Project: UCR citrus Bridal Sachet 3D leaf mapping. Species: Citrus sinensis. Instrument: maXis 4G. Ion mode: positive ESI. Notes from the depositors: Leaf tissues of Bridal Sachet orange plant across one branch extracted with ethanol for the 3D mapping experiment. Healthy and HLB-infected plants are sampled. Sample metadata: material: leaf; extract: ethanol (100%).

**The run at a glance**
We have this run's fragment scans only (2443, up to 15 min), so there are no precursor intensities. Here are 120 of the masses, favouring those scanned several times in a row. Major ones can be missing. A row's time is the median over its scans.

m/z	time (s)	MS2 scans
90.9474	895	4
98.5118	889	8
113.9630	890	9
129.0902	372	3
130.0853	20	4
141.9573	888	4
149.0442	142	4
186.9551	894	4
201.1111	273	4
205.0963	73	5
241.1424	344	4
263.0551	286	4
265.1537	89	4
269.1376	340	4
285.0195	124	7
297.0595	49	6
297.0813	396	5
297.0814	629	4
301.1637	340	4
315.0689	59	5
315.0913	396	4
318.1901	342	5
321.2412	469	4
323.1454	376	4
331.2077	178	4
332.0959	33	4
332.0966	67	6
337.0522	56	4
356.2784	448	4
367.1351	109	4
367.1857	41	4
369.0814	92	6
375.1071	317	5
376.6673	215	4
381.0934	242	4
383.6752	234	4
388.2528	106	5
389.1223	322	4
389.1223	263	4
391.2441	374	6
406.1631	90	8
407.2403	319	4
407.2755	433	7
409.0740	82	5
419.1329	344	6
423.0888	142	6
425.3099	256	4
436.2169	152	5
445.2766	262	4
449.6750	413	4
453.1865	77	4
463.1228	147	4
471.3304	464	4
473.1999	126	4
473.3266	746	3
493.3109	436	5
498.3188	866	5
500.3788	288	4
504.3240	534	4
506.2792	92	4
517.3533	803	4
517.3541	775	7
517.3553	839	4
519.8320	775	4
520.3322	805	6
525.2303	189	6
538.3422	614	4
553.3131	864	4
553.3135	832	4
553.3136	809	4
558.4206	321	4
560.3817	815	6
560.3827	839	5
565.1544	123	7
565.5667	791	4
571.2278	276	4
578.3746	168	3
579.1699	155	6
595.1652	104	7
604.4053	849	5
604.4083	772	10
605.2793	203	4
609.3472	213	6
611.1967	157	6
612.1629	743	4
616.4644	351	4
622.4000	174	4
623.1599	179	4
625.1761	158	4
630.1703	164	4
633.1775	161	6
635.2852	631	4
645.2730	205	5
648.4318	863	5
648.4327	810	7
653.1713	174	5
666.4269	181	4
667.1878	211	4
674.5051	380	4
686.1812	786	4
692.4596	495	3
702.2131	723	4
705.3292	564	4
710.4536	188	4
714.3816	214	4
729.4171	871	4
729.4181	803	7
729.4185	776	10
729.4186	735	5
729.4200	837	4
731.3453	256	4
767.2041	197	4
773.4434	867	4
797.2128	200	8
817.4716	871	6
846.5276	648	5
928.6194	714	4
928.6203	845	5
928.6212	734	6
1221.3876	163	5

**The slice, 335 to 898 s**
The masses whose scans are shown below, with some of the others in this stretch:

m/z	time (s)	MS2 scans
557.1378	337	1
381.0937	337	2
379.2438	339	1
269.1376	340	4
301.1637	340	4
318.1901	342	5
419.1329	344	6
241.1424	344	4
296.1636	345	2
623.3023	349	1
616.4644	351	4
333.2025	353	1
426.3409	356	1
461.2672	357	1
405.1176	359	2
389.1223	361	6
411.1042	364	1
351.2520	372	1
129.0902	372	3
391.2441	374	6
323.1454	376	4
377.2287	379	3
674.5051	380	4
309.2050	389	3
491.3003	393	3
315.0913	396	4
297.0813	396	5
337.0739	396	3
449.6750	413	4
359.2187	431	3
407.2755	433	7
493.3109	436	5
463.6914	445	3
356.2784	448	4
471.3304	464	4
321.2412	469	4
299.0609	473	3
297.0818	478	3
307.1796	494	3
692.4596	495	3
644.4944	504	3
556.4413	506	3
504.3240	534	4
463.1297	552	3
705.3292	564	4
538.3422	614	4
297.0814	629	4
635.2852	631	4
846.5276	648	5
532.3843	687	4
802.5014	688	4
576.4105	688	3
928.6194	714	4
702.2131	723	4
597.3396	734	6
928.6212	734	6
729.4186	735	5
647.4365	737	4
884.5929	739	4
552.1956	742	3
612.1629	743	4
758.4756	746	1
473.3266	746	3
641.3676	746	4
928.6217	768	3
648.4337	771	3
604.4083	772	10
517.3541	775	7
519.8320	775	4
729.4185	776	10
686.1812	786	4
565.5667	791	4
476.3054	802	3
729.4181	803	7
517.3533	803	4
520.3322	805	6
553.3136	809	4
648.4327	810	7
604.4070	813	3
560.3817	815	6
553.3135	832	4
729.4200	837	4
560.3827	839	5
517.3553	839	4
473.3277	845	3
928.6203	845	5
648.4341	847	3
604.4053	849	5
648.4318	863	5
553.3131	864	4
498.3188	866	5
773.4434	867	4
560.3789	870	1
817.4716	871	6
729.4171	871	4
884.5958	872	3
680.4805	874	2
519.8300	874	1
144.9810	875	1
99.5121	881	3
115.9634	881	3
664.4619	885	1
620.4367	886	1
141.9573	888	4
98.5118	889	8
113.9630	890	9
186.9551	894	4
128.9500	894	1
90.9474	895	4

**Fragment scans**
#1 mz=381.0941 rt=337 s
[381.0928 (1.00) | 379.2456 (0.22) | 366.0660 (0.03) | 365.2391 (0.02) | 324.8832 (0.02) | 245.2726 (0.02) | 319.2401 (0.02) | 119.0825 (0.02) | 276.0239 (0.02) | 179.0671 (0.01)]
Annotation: Ion formula probably C19H18NaO7+. A better scan would help confirm this.

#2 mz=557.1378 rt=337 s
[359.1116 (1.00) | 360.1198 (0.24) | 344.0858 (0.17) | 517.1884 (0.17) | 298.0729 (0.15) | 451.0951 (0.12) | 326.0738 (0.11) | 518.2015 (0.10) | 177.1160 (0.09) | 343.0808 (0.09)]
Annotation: Ion formula probably C26H30KO11+. A better scan would help confirm this.
Fragment ions: 451.0951 = C19H24KO10+

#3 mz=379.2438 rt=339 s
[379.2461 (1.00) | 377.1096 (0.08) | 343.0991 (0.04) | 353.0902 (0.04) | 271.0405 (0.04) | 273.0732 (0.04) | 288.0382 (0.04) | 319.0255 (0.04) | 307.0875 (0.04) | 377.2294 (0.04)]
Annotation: No formula scored well. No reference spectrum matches.

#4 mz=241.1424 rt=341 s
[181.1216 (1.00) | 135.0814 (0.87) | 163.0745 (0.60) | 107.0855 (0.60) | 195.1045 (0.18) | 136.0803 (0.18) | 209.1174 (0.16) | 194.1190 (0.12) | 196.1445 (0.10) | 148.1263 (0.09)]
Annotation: Likely formula C13H20O4 ([M+H]+, ion C13H21O4+).
Fragment ions: 209.1174 = C12H17O3+ loss of CH4O; 181.1216 = C11H17O2+ loss of C2H4O2; 163.0745 = C10H11O2+; 135.0814 = C9H11O+; 107.0855 = C8H11+

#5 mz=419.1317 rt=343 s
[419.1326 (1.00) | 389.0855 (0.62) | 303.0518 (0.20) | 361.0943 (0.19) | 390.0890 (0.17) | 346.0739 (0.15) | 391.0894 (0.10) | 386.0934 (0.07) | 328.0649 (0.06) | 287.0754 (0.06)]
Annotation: Tentatively COc1ccc(-c2oc3c(OC)c(OC)c(OC)c(O)c3c(=O)c2OC)cc1OC or a related isomer (C21H22O9, [M+H]+).

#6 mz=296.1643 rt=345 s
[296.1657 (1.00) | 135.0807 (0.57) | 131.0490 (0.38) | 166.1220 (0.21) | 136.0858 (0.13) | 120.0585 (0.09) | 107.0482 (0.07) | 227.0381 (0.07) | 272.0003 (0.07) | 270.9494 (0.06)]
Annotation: [M+H]+ of C19H21NO2; best candidate, uncertain: Herclavine, COc1ccc(CCN(C)C(=O)C=Cc2ccccc2)cc1. A better scan would help confirm this.
Fragment ions: 296.1657 = precursor; 166.1220 = C10H16NO+; 135.0807 = C9H11O+; 131.0490 = C9H7O+; 107.0482 = C7H7O+
Structure candidates for C19H21NO2 [M+H]+, most likely first: Herclavine, COc1ccc(CCN(C)C(=O)C=Cc2ccccc2)cc1: 0.50; CC(NC(=O)C=Cc1ccccc1)=C1C(=O)CC2C1C2(C)C: 0.05; something else: 0.45

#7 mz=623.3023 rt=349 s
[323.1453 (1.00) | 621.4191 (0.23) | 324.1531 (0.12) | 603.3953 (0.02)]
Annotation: Ion formula probably C30H48NaO12+.

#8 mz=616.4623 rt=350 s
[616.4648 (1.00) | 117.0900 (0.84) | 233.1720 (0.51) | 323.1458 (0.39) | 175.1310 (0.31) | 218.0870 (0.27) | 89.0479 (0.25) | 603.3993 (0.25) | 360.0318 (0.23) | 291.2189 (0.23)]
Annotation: Ion formula probably C30H66NO11+.

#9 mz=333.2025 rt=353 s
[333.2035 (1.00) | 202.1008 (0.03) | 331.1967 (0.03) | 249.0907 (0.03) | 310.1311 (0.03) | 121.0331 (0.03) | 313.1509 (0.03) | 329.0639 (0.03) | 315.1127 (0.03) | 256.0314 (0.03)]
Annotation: Ion formula probably C20H29O4+. A better scan would help confirm this.

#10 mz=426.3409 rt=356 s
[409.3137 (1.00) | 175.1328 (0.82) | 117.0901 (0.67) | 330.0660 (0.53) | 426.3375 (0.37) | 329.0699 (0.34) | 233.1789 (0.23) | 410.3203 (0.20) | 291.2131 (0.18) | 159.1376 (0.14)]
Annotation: Losses from the precursor: NH3 to 409.3137. No formula scored well. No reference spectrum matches.

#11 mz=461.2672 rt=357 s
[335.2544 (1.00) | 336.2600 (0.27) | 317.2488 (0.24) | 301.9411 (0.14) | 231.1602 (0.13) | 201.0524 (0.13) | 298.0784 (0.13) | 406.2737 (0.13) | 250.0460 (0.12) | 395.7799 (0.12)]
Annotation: Likely formula C23H41O7P ([M+H]+, ion C23H42O7P+). A better scan would help confirm this.
Fragment ions: 335.2544 = C21H35O3+; 317.2488 = C21H33O2+; 231.1602 = C12H23O4+
Structure candidates for C23H41O7P [M+H]+, most likely first: CCC=CCC=CCC=CCCCCCCCC(=O)OCC(O)COP(=O)(O)OCC: 0.28; CCCCCC=CCC=CCC=CCCCCC(=O)OCC(O)COP(=O)(O)OCC: 0.20; something else: 0.52

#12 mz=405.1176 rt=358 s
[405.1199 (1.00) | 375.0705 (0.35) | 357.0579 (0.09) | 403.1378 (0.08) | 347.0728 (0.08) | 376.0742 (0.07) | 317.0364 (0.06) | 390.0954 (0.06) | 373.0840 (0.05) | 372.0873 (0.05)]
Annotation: Likely formula C20H20O9 ([M+H]+, ion C20H21O9+). Likely class: Flavonoids.
Fragment ions: 405.1199 = precursor; 375.0705 = C18H15O9+ loss of C2H6; 357.0579 = C18H13O8+; 347.0728 = C17H15O8+ loss of C3H6O

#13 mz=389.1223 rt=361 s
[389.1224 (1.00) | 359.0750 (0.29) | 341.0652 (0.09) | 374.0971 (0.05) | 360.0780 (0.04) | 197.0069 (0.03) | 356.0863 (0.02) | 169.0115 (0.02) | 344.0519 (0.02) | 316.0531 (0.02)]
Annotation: [M+H]+ of 5-Demethylnobiletin (C20H20O8); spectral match. COc1ccc(-c2cc(=O)c3c(O)c(OC)c(OC)c(OC)c3o2)cc1OC. (Phenylpropanoids and polyketides > Flavonoids).
Fragment ions: 389.1224 = precursor; 359.0750 = C18H15O8+ loss of C2H6; 341.0652 = C18H13O7+; 197.0069 = C8H5O6+; 169.0115 = C7H5O5+

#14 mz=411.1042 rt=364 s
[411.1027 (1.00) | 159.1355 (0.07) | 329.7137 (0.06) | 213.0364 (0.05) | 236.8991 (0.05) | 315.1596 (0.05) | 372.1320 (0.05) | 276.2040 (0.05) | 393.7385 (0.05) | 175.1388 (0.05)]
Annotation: Elutes with scan 13, and together they fit one molecule, C20H20O8, as [M+H]+ there and [M+Na]+ here. So this ion is probably C20H20NaO8+.

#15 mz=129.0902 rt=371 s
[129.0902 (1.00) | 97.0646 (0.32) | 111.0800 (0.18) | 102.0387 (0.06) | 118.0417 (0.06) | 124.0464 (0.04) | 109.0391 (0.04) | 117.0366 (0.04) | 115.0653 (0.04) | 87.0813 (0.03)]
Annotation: Likely formula C7H12O2 ([M+H]+, ion C7H13O2+). A better scan would help confirm this.
Fragment ions: 129.0902 = precursor; 111.0800 = C7H11O+ loss of H2O; 97.0646 = C6H9O+ loss of CH4O; 87.0813 = C5H11O+ loss of C2H2O
Structure candidates for C7H12O2 [M+H]+, most likely first: 3-Methyl-3-butenyl acetate, C=C(C)CCOC(C)=O: 0.31; CC1CCC(=O)OC1C: 0.07; methyl 2,3-dimethylcyclopropane-1-carboxylate, COC(=O)C1C(C)C1C: 0.05; something else: 0.57

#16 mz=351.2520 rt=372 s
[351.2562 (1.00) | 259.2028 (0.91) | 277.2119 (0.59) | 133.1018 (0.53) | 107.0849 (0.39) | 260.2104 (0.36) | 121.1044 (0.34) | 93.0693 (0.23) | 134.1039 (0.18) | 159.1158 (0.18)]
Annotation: No formula scored well. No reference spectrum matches.

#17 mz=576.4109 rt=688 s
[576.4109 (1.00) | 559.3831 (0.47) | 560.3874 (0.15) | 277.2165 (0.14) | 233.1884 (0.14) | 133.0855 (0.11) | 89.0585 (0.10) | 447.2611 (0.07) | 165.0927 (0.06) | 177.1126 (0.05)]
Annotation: [M+NH4]+ of C30H54O9, probably Anapoe-X-114, CC(C)(C)CC(C)(C)c1ccc(OCCOCCOCCOCCOCCOCCOCCOCCO)cc1. Likely class: Benzene and substituted derivatives.
Fragment ions: 576.4109 = precursor; 559.3831 = C30H55O9+ loss of NH3; 447.2611 = C22H39O9+ (piece *c1ccc(OCCOCCOCCOCCOCCOCCOCCOCCO)cc1); 277.2165 = C18H29O2+ (piece *CCOCCOc1ccc(C(C)(C)CC(C)(C)C)cc1); 233.1884 = C16H25O+ (piece *CCOc1ccc(C(C)(C)CC(C)(C)C)cc1); 177.1126 = C8H17O4+ (piece *CCOCCOCCOCCO); 133.0855 = C6H13O3+ (piece *CCOCCOCCO); 89.0585 = C4H9O2+ (piece *CCOCCO)
Structure candidates for C30H54O9 [M+NH4]+, most likely first: Anapoe-X-114, CC(C)(C)CC(C)(C)c1ccc(OCCOCCOCCOCCOCCOCCOCCOCCO)cc1: 0.74; CCCCCCCCc1ccc(OCCOCCOCCOCCOCCOCCOCCOCCO)cc1: 0.04; something else: 0.22

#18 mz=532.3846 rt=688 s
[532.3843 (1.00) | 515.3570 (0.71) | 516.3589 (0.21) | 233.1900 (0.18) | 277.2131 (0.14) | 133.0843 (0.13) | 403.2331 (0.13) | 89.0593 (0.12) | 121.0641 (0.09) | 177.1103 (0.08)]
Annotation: [M+NH4]+ of C28H50O8, probably CC(C)(C)CC(C)(C)c1ccc(OCCOCCOCCOCCOCCOCCOCCO)cc1. Likely class: Benzene and substituted derivatives.
Fragment ions: 532.3843 = precursor; 515.3570 = C28H51O8+ loss of NH3; 403.2331 = C20H35O8+ (piece *c1ccc(OCCOCCOCCOCCOCCOCCOCCO)cc1); 277.2131 = C18H29O2+ (piece *CCOCCOc1ccc(C(C)(C)CC(C)(C)C)cc1); 233.1900 = C16H25O+ (piece *CCOc1ccc(C(C)(C)CC(C)(C)C)cc1); 121.0641 = C8H9O+
Structure candidates for C28H50O8 [M+NH4]+, most likely first: CC(C)(C)CC(C)(C)c1ccc(OCCOCCOCCOCCOCCOCCOCCO)cc1: 0.76; CCCCCC(C)(C)c1ccc(OCCOCCOCCOCCOCCOCCOCCO)cc1: 0.04; something else: 0.20

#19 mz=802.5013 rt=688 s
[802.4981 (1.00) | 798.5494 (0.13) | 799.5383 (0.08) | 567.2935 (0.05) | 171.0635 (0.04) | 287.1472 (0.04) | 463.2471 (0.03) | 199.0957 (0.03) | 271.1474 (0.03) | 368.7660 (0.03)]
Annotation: No formula scored well. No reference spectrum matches.

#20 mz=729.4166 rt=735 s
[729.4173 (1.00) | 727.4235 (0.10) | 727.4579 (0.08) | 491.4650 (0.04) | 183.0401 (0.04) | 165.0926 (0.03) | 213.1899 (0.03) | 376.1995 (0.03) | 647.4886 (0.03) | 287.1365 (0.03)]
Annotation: Ion formula probably C36H66KO12+. This ion alone may not settle the call.

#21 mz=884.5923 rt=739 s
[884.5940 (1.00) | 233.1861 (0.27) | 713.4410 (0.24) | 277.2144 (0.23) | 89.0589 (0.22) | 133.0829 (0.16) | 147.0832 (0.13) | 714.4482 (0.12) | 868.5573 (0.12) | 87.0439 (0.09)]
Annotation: By mass alone: 89.0589 C4H9O2+, 87.0439 C4H7O2+. Commonly read as 89.0589 (polyethylene glycol unit), though other structures fit. No formula scored well. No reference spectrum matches.

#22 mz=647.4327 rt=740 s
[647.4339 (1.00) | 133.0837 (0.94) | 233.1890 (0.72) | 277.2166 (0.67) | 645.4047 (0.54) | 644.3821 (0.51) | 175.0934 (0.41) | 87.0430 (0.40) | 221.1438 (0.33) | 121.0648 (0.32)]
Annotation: Ion formula probably C34H63O11+. A better scan would help confirm this.

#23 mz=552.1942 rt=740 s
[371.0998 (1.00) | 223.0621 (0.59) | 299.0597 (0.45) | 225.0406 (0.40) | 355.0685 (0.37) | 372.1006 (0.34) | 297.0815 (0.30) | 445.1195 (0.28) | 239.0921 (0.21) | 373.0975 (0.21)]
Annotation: Likely siloxane background ion.

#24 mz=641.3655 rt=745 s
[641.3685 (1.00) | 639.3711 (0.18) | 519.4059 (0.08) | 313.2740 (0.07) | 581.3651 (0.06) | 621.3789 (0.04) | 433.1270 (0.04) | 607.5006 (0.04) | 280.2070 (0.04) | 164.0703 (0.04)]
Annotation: Composition C32H58KO10+; not identified further. This ion alone may not settle the call.

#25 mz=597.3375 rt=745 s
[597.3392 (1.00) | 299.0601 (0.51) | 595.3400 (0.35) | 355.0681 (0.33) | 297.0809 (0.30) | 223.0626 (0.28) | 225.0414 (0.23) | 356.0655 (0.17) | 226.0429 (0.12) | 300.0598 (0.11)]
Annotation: Likely siloxane background ion.

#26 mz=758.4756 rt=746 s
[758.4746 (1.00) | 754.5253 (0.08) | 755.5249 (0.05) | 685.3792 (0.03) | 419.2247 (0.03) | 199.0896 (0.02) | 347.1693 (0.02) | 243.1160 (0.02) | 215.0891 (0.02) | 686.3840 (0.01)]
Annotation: Composition C32H72NO18+; not identified further. This ion alone may not settle the call.

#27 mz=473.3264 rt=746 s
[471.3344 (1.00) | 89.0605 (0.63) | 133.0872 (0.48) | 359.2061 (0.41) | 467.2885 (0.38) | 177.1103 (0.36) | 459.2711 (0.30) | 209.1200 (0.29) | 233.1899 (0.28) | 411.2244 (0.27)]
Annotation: Ion formula probably C26H47O7+. What was isolated is the M+2 isotope of that ion.

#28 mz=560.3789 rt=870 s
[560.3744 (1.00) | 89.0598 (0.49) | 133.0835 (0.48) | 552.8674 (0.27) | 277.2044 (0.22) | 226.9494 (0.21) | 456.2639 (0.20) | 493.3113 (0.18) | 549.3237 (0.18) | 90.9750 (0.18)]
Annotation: Ion formula probably C29H54NO9+. The call may need more than this one scan.

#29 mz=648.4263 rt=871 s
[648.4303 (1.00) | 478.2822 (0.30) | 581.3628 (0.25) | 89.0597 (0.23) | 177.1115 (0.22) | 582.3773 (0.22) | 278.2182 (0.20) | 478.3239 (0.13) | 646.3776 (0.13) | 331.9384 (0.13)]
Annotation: By mass alone: 89.0597 C4H9O2+. Commonly read as 89.0597 (polyethylene glycol unit), though other structures fit. No formula scored well. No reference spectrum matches.

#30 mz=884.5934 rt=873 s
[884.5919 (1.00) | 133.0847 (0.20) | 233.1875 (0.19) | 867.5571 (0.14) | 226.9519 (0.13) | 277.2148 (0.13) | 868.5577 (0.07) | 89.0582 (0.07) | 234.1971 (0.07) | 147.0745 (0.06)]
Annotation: By mass alone: 147.0745 C5H11N2O3+, 89.0582 C4H9O2+. Commonly read as 89.0582 (polyethylene glycol unit), though other structures fit. No formula scored well. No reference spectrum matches.

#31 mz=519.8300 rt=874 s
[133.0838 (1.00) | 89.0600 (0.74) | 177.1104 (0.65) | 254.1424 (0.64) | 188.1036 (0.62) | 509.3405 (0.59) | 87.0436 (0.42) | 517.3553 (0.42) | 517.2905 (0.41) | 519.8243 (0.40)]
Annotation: By mass alone: 89.0600 C4H9O2+, 87.0436 C4H7O2+. Commonly read as 89.0600 (polyethylene glycol unit), though other structures fit. No formula scored well. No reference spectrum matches.

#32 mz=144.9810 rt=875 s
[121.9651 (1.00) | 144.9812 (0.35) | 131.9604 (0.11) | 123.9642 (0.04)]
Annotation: Likely inorganic or metal-containing ion.

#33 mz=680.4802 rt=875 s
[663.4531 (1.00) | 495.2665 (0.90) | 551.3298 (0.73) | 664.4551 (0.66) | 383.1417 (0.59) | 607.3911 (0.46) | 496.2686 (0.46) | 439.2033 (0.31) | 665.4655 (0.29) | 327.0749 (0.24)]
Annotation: [M+NH4]+ of C42H63O4P, probably Tris(2,4-di-tert-butylphenyl)phosphate, CC(C)(C)c1ccc(OP(=O)(Oc2ccc(C(C)(C)C)cc2C(C)(C)C)Oc2ccc(C(C)(C)C)cc2C(C)(C)C)c(C(C)(C)C)c1. Likely class: Organic phosphoric acids and derivatives.
Fragment ions: 663.4531 = C42H64O4P+ loss of NH3; 607.3911 = C38H56O4P+ loss of C4H11N; 551.3298 = C34H48O4P+; 495.2665 = C30H40O4P+; 439.2033 = C26H32O4P+; 383.1417 = C22H24O4P+; 327.0749 = C18H16O4P+
Structure candidates for C42H63O4P [M+NH4]+, most likely first: Tris(2,4-di-tert-butylphenyl)phosphate, CC(C)(C)c1ccc(OP(=O)(Oc2ccc(C(C)(C)C)cc2C(C)(C)C)Oc2ccc(C(C)(C)C)cc2C(C)(C)C)c(C(C)(C)C)c1: 0.81; something else: 0.19

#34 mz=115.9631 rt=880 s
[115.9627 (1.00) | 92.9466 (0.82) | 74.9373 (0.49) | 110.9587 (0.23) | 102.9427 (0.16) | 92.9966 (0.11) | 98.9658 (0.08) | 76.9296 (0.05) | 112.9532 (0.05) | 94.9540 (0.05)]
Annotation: Likely inorganic or metal-containing ion.

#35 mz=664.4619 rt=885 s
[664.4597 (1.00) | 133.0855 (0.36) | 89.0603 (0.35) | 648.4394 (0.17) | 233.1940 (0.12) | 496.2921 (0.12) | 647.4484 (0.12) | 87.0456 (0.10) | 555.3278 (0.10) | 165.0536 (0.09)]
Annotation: Ion formula probably C34H66NO11+.

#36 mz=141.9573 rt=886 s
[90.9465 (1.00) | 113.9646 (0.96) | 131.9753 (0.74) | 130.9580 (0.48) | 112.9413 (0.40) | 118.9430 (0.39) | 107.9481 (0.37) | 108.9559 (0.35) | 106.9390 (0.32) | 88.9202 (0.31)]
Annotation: Likely inorganic or metal-containing ion. A better scan would help confirm this.

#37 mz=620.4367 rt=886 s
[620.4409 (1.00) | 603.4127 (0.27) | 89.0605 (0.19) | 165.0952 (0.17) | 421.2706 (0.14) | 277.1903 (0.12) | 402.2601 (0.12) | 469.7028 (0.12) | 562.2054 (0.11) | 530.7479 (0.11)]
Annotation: Ion formula probably C32H62NO10+. A better scan would help confirm this.

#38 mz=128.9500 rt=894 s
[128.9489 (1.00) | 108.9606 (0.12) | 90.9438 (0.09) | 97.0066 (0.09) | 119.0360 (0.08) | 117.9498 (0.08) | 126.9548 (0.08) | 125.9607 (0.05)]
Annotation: Ion formula probably C2H3Cl2O2+. A better scan would help confirm this.

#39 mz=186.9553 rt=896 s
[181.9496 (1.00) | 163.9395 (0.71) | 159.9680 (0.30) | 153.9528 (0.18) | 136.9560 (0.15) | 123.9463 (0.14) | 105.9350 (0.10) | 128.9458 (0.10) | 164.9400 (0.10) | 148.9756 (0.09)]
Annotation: Likely inorganic or metal-containing ion. A better scan would help confirm this.

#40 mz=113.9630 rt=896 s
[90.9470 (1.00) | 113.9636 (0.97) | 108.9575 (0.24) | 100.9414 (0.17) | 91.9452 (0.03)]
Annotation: Likely inorganic or metal-containing ion.

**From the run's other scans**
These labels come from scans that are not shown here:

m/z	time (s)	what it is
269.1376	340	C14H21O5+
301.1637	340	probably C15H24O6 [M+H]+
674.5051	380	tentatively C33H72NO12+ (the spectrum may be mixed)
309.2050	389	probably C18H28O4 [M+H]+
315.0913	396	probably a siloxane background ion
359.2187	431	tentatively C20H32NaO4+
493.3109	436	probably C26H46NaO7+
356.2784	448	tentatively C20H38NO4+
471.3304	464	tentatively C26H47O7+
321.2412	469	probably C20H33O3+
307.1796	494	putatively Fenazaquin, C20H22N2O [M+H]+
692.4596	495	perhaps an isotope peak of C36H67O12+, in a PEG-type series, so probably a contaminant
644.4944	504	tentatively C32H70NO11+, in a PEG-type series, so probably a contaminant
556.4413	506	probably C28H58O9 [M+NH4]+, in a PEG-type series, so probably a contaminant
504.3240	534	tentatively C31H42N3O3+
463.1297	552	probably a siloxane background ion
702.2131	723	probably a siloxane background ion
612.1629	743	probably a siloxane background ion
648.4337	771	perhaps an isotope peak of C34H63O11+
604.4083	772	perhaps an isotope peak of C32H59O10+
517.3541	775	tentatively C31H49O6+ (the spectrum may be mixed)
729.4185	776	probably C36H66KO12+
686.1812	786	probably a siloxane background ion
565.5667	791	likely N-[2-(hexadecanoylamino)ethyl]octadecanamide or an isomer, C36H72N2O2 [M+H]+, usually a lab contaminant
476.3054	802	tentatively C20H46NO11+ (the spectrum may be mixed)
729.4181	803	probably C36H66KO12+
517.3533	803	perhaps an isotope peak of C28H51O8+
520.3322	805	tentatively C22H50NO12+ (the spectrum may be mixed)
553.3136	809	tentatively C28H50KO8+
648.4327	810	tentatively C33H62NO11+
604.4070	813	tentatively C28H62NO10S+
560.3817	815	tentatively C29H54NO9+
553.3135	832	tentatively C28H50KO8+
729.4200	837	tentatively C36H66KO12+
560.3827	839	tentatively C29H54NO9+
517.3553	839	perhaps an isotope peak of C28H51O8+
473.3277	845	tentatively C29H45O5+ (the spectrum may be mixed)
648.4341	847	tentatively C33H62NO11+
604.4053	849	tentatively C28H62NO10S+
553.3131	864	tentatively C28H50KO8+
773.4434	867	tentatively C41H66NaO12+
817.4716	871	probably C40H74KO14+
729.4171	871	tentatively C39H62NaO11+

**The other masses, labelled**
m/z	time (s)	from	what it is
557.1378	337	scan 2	tentatively C26H30KO11+
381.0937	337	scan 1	tentatively C19H18NaO7+
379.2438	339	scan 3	not assigned
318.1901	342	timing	probably [M+NH4]+ of the molecule that gives 301.1637 (C15H24O6)
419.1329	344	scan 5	tentatively COc1ccc(-c2oc3c(OC)c(OC)c(OC)c(O)c3c(=O)c2OC)cc1OC or an isomer, C21H22O9 [M+H]+
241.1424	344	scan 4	probably C13H20O4 [M+H]+
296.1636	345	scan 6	tentatively Herclavine, C19H21NO2 [M+H]+
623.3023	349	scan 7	tentatively C30H48NaO12+
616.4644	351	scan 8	tentatively C30H66NO11+
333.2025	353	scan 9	tentatively C20H29O4+
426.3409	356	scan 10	not assigned
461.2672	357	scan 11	probably C23H41O7P [M+H]+
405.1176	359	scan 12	probably C20H20O9 [M+H]+
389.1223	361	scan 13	putatively 5-Demethylnobiletin, C20H20O8 [M+H]+
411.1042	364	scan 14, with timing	probably [M+Na]+ of the molecule that gives 389.1223 (putatively 5-Demethylnobiletin)
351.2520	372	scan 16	not assigned
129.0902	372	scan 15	probably C7H12O2 [M+H]+
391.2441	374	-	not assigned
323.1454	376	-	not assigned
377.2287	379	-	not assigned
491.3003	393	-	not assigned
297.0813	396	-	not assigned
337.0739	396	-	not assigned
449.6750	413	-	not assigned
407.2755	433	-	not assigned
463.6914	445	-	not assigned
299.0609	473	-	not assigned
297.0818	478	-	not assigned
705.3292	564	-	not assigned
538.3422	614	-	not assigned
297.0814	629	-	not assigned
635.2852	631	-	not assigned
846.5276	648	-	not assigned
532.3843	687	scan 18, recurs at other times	likely CC(C)(C)CC(C)(C)c1ccc(OCCOCCOCCOCCOCCOCCOCCO)cc1, C28H50O8 [M+NH4]+, usually a lab contaminant (perhaps background, or a peak's tail)
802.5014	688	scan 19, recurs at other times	not assigned (perhaps background, or a peak's tail)
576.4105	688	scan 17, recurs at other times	likely Anapoe-X-114, C30H54O9 [M+NH4]+, usually a lab contaminant (perhaps background, or a peak's tail)
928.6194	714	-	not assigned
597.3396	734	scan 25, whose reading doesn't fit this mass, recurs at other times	not assigned (perhaps background, or a peak's tail)
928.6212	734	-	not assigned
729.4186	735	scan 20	tentatively C36H66KO12+
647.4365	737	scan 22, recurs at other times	tentatively C34H63O11+ (perhaps background, or a peak's tail)
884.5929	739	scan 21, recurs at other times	not assigned (perhaps background, or a peak's tail)
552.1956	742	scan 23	probably a siloxane background ion
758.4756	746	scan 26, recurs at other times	probably C32H72NO18+ (perhaps background, or a peak's tail)
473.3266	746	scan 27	perhaps an isotope peak of C26H47O7+
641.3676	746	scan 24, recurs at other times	probably C32H58KO10+ (perhaps background, or a peak's tail)
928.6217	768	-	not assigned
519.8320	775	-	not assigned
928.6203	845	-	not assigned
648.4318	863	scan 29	not assigned
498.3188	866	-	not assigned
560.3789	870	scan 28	tentatively C29H54NO9+
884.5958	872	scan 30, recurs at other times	not assigned (perhaps background, or a peak's tail)
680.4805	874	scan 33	likely Tris(2,4-di-tert-butylphenyl)phosphate, C42H63O4P [M+NH4]+, usually a lab contaminant
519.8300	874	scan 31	not assigned
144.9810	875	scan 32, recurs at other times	probably an inorganic or metal-containing ion (perhaps background, or a peak's tail)
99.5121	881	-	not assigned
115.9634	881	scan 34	probably an inorganic or metal-containing ion
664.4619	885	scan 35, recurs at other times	tentatively C34H66NO11+ (perhaps background, or a peak's tail)
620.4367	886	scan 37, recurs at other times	tentatively C32H62NO10+ (perhaps background, or a peak's tail)
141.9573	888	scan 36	probably an inorganic or metal-containing ion
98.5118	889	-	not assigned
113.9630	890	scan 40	probably an inorganic or metal-containing ion
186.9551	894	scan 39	probably an inorganic or metal-containing ion
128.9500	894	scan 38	tentatively C2H3Cl2O2+
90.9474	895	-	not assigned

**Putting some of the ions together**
- At 340 s, 2 masses probably come from one molecule, C15H24O6: 301.1637 [M+H]+ and 318.1901 [M+NH4]+.
- At 361 s, 2 masses probably come from one molecule, putatively 5-Demethylnobiletin (C20H20O8): 389.1223 [M+H]+ and 411.1042 [M+Na]+.